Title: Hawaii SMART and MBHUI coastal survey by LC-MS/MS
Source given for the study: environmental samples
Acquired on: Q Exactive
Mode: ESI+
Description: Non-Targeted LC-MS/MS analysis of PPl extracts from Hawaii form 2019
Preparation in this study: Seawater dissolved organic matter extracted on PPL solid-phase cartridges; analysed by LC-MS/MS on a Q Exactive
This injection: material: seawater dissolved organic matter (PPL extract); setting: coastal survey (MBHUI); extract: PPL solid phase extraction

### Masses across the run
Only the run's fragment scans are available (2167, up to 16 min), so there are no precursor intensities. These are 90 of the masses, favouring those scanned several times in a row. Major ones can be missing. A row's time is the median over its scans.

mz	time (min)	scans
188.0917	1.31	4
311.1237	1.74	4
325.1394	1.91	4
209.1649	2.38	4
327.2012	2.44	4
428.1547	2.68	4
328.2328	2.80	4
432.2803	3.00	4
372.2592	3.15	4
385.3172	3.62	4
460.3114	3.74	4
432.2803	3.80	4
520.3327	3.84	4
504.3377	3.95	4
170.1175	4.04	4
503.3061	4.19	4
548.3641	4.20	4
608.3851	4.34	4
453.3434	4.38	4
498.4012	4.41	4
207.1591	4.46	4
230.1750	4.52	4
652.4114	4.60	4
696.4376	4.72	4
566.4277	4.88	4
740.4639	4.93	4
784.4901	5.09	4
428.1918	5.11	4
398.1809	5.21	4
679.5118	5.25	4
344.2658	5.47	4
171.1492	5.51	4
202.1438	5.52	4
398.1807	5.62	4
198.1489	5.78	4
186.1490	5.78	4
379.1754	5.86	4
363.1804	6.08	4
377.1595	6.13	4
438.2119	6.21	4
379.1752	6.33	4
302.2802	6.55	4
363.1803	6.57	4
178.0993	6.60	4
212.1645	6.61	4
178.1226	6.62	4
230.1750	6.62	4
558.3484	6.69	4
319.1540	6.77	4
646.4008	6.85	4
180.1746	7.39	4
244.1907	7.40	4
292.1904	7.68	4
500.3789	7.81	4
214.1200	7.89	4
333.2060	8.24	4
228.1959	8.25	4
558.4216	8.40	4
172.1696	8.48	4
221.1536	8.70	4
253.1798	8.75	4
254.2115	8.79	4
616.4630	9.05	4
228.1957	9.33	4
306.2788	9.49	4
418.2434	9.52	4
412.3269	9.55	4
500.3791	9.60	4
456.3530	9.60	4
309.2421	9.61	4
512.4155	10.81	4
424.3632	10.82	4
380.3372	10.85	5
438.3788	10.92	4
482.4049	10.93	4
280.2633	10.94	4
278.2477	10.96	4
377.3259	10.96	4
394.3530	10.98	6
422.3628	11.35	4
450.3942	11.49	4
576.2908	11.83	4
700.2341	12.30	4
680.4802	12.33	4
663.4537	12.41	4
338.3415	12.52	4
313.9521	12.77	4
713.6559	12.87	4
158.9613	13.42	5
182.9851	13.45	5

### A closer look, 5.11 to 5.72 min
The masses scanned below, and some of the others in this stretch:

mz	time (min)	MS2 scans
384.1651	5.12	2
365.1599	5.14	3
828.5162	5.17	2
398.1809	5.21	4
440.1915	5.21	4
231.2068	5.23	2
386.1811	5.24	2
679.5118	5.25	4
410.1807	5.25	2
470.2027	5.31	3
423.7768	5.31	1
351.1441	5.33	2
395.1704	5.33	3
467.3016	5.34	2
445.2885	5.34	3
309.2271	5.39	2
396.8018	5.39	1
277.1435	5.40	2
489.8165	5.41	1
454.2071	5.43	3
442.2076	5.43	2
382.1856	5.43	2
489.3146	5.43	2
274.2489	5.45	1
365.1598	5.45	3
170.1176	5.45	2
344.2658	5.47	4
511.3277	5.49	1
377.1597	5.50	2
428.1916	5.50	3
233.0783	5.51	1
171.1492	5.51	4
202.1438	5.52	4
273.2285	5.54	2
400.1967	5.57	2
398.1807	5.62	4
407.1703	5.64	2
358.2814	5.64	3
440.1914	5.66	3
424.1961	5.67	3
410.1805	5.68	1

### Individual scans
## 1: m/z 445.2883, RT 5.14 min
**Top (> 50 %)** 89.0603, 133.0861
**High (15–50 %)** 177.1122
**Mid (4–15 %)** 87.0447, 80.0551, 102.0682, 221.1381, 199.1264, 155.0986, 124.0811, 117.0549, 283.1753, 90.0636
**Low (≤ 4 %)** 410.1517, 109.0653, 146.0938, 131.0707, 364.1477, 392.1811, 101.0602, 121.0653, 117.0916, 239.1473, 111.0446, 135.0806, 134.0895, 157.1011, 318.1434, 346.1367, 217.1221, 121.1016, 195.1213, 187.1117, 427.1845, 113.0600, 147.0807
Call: By mass alone: 133.0861 C6H13O3+, 89.0603 C4H9O2+, 87.0447 C4H7O2+.

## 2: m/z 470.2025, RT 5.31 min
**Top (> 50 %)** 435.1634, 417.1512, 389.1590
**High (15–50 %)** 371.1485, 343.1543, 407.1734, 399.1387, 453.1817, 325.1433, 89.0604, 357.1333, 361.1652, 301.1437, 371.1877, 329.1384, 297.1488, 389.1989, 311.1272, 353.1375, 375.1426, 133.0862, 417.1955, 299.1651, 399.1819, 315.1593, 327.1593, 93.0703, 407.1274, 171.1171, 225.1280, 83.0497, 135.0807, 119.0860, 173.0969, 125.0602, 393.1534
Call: Ion C22H32NO10+, likely [M+NH4]+ of C22H28O10; structure open.

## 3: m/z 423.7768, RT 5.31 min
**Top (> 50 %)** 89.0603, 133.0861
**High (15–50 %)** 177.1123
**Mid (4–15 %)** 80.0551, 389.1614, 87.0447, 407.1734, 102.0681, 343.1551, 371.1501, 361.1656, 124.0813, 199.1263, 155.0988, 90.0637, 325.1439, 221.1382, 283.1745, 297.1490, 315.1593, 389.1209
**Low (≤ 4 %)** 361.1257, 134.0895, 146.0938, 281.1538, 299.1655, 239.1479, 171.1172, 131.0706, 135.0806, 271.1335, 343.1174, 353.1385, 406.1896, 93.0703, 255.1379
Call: By mass alone: 133.0861 C6H13O3+, 89.0603 C4H9O2+, 87.0447 C4H7O2+.

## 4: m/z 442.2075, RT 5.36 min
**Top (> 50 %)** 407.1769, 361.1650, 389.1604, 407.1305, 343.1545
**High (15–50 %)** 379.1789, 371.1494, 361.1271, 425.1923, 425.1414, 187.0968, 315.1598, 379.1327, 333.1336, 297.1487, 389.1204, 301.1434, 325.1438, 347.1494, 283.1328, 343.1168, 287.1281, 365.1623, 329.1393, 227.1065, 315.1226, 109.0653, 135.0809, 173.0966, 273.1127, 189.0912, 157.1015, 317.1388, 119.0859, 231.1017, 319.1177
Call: Ion C21H32NO9+, likely [M+NH4]+ of C21H28O9; structure open.
Assigned peaks: m/z 109.0653 C7H9O+; m/z 119.0859 C9H11+; m/z 135.0809 C9H11O+; m/z 157.1015 C12H13+; m/z 173.0966 C12H13O+; m/z 187.0968 C9H15O4+; m/z 189.0912 C12H13O2+; m/z 227.1065 C15H15O2+; m/z 231.1017 C14H15O3+; m/z 283.1328 C18H19O3+; m/z 297.1487 C19H21O3+; m/z 301.1434 C18H21O4+; m/z 315.1598 C19H23O4+; m/z 317.1388 C18H21O5+; m/z 325.1438 C20H21O4+; m/z 329.1393 C19H21O5+; m/z 333.1336 C18H21O6+; m/z 343.1545 C20H23O5+; m/z 347.1494 C19H23O6+; m/z 361.1650 C20H25O6+; m/z 371.1494 C21H23O6+; m/z 389.1604 C21H25O7+

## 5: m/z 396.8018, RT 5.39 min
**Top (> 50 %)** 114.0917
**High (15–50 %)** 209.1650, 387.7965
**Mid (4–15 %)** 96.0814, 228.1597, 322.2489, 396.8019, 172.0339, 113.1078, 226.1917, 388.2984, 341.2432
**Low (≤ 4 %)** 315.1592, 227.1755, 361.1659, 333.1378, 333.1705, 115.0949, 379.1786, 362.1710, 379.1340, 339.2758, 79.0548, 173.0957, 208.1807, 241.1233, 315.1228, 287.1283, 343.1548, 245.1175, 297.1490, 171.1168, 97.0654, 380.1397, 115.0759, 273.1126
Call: By mass alone: 114.0917 C6H12NO+, 113.1078 C6H13N2+, 96.0814 C6H10N+.

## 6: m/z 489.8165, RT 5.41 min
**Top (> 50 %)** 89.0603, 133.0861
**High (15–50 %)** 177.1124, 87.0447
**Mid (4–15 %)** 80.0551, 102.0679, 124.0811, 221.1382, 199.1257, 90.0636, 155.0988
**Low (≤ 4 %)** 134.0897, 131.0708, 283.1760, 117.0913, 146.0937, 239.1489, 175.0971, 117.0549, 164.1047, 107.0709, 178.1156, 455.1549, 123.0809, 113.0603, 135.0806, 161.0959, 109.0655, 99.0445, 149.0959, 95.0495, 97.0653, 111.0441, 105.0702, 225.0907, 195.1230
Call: By mass alone: 133.0861 C6H13O3+, 89.0603 C4H9O2+, 87.0447 C4H7O2+.

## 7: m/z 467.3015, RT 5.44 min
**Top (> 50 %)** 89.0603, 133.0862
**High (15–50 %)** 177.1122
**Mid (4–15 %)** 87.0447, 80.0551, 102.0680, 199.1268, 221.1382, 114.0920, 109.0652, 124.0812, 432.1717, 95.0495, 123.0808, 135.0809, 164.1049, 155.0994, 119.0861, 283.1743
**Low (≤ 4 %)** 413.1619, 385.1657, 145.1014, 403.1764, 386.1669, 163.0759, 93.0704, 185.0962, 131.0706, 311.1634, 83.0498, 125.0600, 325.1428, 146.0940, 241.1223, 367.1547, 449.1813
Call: By mass alone: 133.0862 C6H13O3+, 114.0920 C6H12NO+, 109.0652 C7H9O+, 89.0603 C4H9O2+, 87.0447 C4H7O2+.

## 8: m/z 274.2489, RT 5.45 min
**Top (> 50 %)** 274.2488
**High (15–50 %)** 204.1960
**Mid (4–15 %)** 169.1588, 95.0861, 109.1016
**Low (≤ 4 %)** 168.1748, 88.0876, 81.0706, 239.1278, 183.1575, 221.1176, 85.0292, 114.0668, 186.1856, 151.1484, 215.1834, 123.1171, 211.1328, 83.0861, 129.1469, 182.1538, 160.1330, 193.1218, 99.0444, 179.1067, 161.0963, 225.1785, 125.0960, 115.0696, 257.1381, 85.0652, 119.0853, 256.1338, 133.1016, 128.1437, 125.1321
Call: By mass alone: 169.1588 C11H21O+, 168.1748 C11H22N+, 151.1484 C11H19+, 123.1171 C9H15+, 109.1016 C8H13+, 88.0876 C3H10N3+, 83.0861 C6H11+. Formula candidates: C14H32N3O2+, score 0.43.

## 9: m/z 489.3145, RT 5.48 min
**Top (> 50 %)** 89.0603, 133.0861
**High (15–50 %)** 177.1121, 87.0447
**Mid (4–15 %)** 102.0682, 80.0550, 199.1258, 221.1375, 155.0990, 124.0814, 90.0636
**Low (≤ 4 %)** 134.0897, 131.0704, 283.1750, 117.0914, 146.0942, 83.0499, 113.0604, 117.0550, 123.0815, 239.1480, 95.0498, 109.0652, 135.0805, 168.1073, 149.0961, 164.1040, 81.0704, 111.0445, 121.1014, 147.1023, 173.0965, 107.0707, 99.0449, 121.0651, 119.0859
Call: By mass alone: 133.0861 C6H13O3+, 89.0603 C4H9O2+, 87.0447 C4H7O2+.

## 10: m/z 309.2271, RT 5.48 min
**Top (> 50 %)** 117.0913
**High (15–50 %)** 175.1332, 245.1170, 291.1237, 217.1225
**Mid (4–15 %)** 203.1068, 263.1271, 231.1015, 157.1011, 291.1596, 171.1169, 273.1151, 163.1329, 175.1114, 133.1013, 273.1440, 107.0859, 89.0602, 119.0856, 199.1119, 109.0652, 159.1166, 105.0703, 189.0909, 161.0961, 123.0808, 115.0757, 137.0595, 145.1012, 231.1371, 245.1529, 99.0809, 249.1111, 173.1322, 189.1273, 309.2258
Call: Ion C15H33O6+, likely [M+H]+ of C15H32O6; structure open.
Assigned peaks: m/z 89.0602 C4H9O2+; m/z 99.0809 C6H11O+; m/z 105.0703 C8H9+; m/z 107.0859 C8H11+; m/z 109.0652 C7H9O+; m/z 115.0757 C6H11O2+; m/z 117.0913 C6H13O2+; m/z 119.0856 C9H11+; m/z 123.0808 C8H11O+; m/z 133.1013 C10H13+; m/z 137.0595 C8H9O2+; m/z 145.1012 C11H13+; m/z 157.1011 C12H13+; m/z 159.1166 C12H15+; m/z 161.0961 C11H13O+; m/z 163.1329 C8H19O3+; m/z 175.1332 C9H19O3+; m/z 309.2258 C15H33O6+ precursor

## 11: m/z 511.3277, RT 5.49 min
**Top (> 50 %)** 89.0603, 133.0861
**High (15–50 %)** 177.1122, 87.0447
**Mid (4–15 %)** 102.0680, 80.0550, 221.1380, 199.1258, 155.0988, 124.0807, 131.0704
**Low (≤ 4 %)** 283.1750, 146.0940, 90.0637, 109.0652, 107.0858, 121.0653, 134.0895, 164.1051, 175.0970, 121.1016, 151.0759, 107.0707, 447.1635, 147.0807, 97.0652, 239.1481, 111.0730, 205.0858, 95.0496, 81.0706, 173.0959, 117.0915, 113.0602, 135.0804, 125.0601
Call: By mass alone: 133.0861 C6H13O3+, 89.0603 C4H9O2+, 87.0447 C4H7O2+.

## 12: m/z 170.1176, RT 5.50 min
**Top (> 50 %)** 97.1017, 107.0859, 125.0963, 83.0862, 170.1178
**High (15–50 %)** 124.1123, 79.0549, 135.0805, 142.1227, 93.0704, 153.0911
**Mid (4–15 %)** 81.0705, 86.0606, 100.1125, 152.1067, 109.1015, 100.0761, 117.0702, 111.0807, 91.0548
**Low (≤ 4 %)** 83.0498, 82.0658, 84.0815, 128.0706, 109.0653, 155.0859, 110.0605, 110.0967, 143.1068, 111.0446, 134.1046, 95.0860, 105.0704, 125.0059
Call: Composition C9H16NO2+; not identified further. May be an in-source fragment.
Assigned peaks: m/z 79.0549 C6H7+; m/z 81.0705 C6H9+; m/z 83.0862 C6H11+; m/z 86.0606 C4H8NO+; m/z 91.0548 C7H7+; m/z 93.0704 C7H9+; m/z 97.1017 C7H13+; m/z 100.0761 C5H10NO+; m/z 100.1125 C6H14N+; m/z 107.0859 C8H11+; m/z 109.1015 C8H13+; m/z 111.0807 C7H11O+; m/z 117.0702 C9H9+; m/z 124.1123 C8H14N+; m/z 125.0963 C8H13O+; m/z 135.0805 C9H11O+; m/z 142.1227 C8H16NO+; m/z 152.1067 C9H14NO+; m/z 153.0911 C9H13O2+; m/z 170.1178 C9H16NO2+ precursor

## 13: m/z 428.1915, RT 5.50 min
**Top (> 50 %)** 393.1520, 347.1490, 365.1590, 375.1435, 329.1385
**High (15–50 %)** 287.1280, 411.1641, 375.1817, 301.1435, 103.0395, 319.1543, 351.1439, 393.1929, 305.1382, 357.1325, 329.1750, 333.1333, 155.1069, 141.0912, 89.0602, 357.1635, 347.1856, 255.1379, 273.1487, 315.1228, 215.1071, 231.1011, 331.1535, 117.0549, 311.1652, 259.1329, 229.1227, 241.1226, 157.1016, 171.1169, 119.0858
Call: Ion C20H30NO9+, likely [M+NH4]+ of C20H26O9; structure open.
Assigned peaks: m/z 89.0602 C4H9O2+; m/z 103.0395 C4H7O3+; m/z 117.0549 C5H9O3+; m/z 119.0858 C9H11+; m/z 141.0912 C8H13O2+; m/z 155.1069 C9H15O2+; m/z 157.1016 C12H13+; m/z 171.1169 C13H15+; m/z 215.1071 C14H15O2+; m/z 229.1227 C15H17O2+; m/z 255.1379 C17H19O2+; m/z 259.1329 C16H19O3+; m/z 273.1487 C17H21O3+; m/z 287.1280 C17H19O4+; m/z 301.1435 C18H21O4+; m/z 315.1228 C18H19O5+; m/z 319.1543 C18H23O5+; m/z 329.1385 C19H21O5+; m/z 333.1333 C18H21O6+; m/z 347.1490 C19H23O6+; m/z 351.1439 C18H23O7+

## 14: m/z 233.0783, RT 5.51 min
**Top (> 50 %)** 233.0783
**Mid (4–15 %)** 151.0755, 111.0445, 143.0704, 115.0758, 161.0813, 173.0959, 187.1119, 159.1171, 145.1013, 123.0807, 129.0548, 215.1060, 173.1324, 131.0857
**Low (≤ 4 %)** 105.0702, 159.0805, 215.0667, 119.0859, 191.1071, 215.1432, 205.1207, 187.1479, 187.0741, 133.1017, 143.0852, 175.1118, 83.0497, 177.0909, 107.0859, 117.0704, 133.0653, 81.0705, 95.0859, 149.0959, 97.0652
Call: Ion C11H14NaO4+, likely [M+Na]+ of C11H14O4; structure open.
Assigned peaks: m/z 81.0705 C6H9+; m/z 83.0497 C5H7O+; m/z 95.0859 C7H11+; m/z 97.0652 C6H9O+; m/z 105.0702 C8H9+; m/z 107.0859 C8H11+; m/z 111.0445 C6H7O2+; m/z 115.0758 C6H11O2+; m/z 117.0704 C9H9+; m/z 119.0859 C9H11+; m/z 123.0807 C8H11O+; m/z 129.0548 C6H9O3+; m/z 131.0857 C10H11+; m/z 133.0653 C9H9O+; m/z 143.0704 C7H11O3+; m/z 149.0959 C10H13O+; m/z 151.0755 C9H11O2+; m/z 159.0805 C11H11O+; m/z 161.0813 C7H13O4+; m/z 187.0741 C10H12NaO2+; m/z 233.0783 C11H14NaO4+ precursor

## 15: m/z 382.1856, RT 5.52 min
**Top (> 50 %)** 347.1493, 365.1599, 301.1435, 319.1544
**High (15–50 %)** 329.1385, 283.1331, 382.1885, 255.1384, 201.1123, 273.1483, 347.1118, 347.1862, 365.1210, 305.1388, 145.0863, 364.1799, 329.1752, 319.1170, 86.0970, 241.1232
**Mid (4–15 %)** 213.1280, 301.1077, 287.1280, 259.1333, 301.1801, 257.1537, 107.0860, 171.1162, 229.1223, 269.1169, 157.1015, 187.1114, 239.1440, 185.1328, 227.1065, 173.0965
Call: Ion C19H28NO7+, likely [M+NH4]+ of C19H24O7; structure open.
Assigned peaks: m/z 107.0860 C8H11+; m/z 145.0863 C7H13O3+; m/z 157.1015 C12H13+; m/z 173.0965 C12H13O+; m/z 185.1328 C14H17+; m/z 187.1114 C13H15O+; m/z 201.1123 C10H17O4+; m/z 213.1280 C15H17O+; m/z 229.1223 C15H17O2+; m/z 239.1440 C17H19O+; m/z 241.1232 C16H17O2+; m/z 255.1384 C17H19O2+; m/z 257.1537 C17H21O2+; m/z 259.1333 C16H19O3+; m/z 283.1331 C18H19O3+; m/z 287.1280 C17H19O4+; m/z 301.1077 C17H17O5+; m/z 301.1435 C18H21O4+; m/z 305.1388 C17H21O5+; m/z 319.1544 C18H23O5+; m/z 329.1385 C19H21O5+; m/z 347.1493 C19H23O6+; m/z 365.1599 C19H25O7+; m/z 382.1885 C19H28NO7+ precursor

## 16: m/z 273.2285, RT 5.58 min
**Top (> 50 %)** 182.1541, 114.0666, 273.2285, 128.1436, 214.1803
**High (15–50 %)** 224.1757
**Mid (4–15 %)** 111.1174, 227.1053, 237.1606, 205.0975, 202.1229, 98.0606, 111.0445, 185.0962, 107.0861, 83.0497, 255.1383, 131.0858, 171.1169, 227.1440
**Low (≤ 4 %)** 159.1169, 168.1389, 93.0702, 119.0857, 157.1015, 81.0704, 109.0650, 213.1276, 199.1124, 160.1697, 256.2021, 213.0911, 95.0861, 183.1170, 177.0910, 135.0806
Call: Ion C13H29N4O2+, likely [M+H]+ of C13H28N4O2; structure open.
Assigned peaks: m/z 83.0497 C5H7O+; m/z 98.0606 C5H8NO+; m/z 107.0861 C8H11+; m/z 111.0445 C6H7O2+; m/z 111.1174 C8H15+; m/z 114.0666 C4H8N3O+; m/z 128.1436 C8H18N+; m/z 131.0858 C10H11+; m/z 182.1541 C11H20NO+; m/z 214.1803 C12H24NO2+; m/z 224.1757 C12H22N3O+; m/z 273.2285 C13H29N4O2+ precursor

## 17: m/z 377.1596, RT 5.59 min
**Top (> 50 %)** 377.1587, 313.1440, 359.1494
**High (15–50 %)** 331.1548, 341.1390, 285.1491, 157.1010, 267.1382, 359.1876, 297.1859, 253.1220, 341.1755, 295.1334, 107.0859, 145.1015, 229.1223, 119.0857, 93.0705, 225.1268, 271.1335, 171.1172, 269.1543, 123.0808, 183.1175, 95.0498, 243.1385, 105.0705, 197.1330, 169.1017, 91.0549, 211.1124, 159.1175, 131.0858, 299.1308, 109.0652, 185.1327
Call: Composition C20H25O7+; not identified further.
Assigned peaks: m/z 91.0549 C7H7+; m/z 93.0705 C7H9+; m/z 95.0498 C6H7O+; m/z 105.0705 C8H9+; m/z 107.0859 C8H11+; m/z 109.0652 C7H9O+; m/z 119.0857 C9H11+; m/z 123.0808 C8H11O+; m/z 131.0858 C10H11+; m/z 145.1015 C11H13+; m/z 157.1010 C12H13+; m/z 159.1175 C12H15+; m/z 169.1017 C13H13+; m/z 171.1172 C13H15+; m/z 183.1175 C14H15+; m/z 185.1327 C14H17+; m/z 197.1330 C15H17+; m/z 211.1124 C15H15O+; m/z 229.1223 C15H17O2+; m/z 243.1385 C16H19O2+; m/z 267.1382 C18H19O2+; m/z 269.1543 C18H21O2+; m/z 271.1335 C17H19O3+; m/z 285.1491 C18H21O3+; m/z 295.1334 C19H19O3+; m/z 313.1440 C19H21O4+; m/z 331.1548 C19H23O5+; m/z 341.1390 C20H21O5+; m/z 359.1494 C20H23O6+; m/z 377.1587 C20H25O7+ precursor

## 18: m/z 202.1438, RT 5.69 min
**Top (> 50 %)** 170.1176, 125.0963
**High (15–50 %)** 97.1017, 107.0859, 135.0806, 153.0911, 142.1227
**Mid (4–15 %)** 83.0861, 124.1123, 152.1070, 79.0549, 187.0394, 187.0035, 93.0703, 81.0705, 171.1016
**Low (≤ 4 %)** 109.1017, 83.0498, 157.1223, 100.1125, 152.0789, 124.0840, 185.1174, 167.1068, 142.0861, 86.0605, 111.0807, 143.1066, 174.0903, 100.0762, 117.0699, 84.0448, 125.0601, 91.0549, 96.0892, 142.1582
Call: Ion C10H20NO3+, likely [M+H]+ of C10H19NO3; structure open. Likely class: Fatty Acyls.
Assigned peaks: m/z 79.0549 C6H7+; m/z 81.0705 C6H9+; m/z 83.0861 C6H11+; m/z 93.0703 C7H9+; m/z 97.1017 C7H13+; m/z 107.0859 C8H11+; m/z 124.1123 C8H14N+; m/z 125.0963 C8H13O+; m/z 135.0806 C9H11O+; m/z 142.1227 C8H16NO+; m/z 152.1070 C9H14NO+; m/z 153.0911 C9H13O2+; m/z 170.1176 C9H16NO2+; m/z 171.1016 C9H15O3+
Ranked candidates for C10H19NO3 [M+H]+: methyl 9-amino-9-oxononanoate, COC(=O)CCCCCCCC(N)=O (42%); 10-amino-10-oxodecanoic acid, NC(=O)CCCCCCCCC(=O)O (3%); 8-amino-3,6-dimethyl-8-oxooctanoic acid, CC(CCC(C)CC(=O)O)CC(N)=O (3%); other (52%)

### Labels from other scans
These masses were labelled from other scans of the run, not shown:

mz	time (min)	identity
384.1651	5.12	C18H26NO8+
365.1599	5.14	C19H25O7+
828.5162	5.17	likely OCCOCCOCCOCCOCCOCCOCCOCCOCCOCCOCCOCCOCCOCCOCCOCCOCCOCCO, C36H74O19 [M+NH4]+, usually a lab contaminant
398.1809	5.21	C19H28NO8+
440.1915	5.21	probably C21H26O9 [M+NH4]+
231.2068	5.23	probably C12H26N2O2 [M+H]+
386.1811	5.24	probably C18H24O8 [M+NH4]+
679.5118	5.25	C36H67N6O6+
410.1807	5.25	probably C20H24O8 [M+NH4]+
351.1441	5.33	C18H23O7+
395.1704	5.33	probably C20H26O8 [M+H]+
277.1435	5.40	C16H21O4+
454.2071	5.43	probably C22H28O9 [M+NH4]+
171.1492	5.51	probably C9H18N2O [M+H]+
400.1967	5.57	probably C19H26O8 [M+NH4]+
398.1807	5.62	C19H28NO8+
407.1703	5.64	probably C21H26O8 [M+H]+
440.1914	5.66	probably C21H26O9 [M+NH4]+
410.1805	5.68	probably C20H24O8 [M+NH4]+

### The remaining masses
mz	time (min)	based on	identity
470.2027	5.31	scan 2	probably C22H28O10 [M+NH4]+
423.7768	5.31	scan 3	not assigned
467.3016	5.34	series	probably a PEG-type polymer or detergent, one of a series 44.026 Da apart in neutral mass
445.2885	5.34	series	probably a PEG-type polymer or detergent, one of a series 44.026 Da apart in neutral mass
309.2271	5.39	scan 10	probably C15H32O6 [M+H]+
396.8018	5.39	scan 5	not assigned
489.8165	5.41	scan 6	not assigned
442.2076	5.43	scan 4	probably C21H28O9 [M+NH4]+
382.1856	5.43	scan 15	probably C19H24O7 [M+NH4]+
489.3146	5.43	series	probably a PEG-type polymer or detergent, one of a series 44.026 Da apart in neutral mass
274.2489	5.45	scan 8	not assigned
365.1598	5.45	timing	probably [M+H]+ of the molecule that gives 382.1856 (C19H24O7)
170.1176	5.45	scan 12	C9H16NO2+
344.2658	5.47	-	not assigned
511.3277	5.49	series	probably a PEG-type polymer or detergent, one of a series 44.026 Da apart in neutral mass
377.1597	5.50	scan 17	C20H25O7+
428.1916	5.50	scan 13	probably C20H26O9 [M+NH4]+
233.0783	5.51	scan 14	probably C11H14O4 [M+Na]+
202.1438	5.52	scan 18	probably C10H19NO3 [M+H]+
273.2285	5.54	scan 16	probably C13H28N4O2 [M+H]+
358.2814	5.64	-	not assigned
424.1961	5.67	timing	probably [M+NH4]+ of the molecule that gives 407.1703 (C21H26O8)

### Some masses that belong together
- At 5.43 min, 2 masses probably come from one molecule, C19H24O7: 382.1856 [M+NH4]+ and 365.1598 [M+H]+.
- At 5.64 min, 2 masses probably come from one molecule, C21H26O8: 407.1703 [M+H]+ and 424.1961 [M+NH4]+.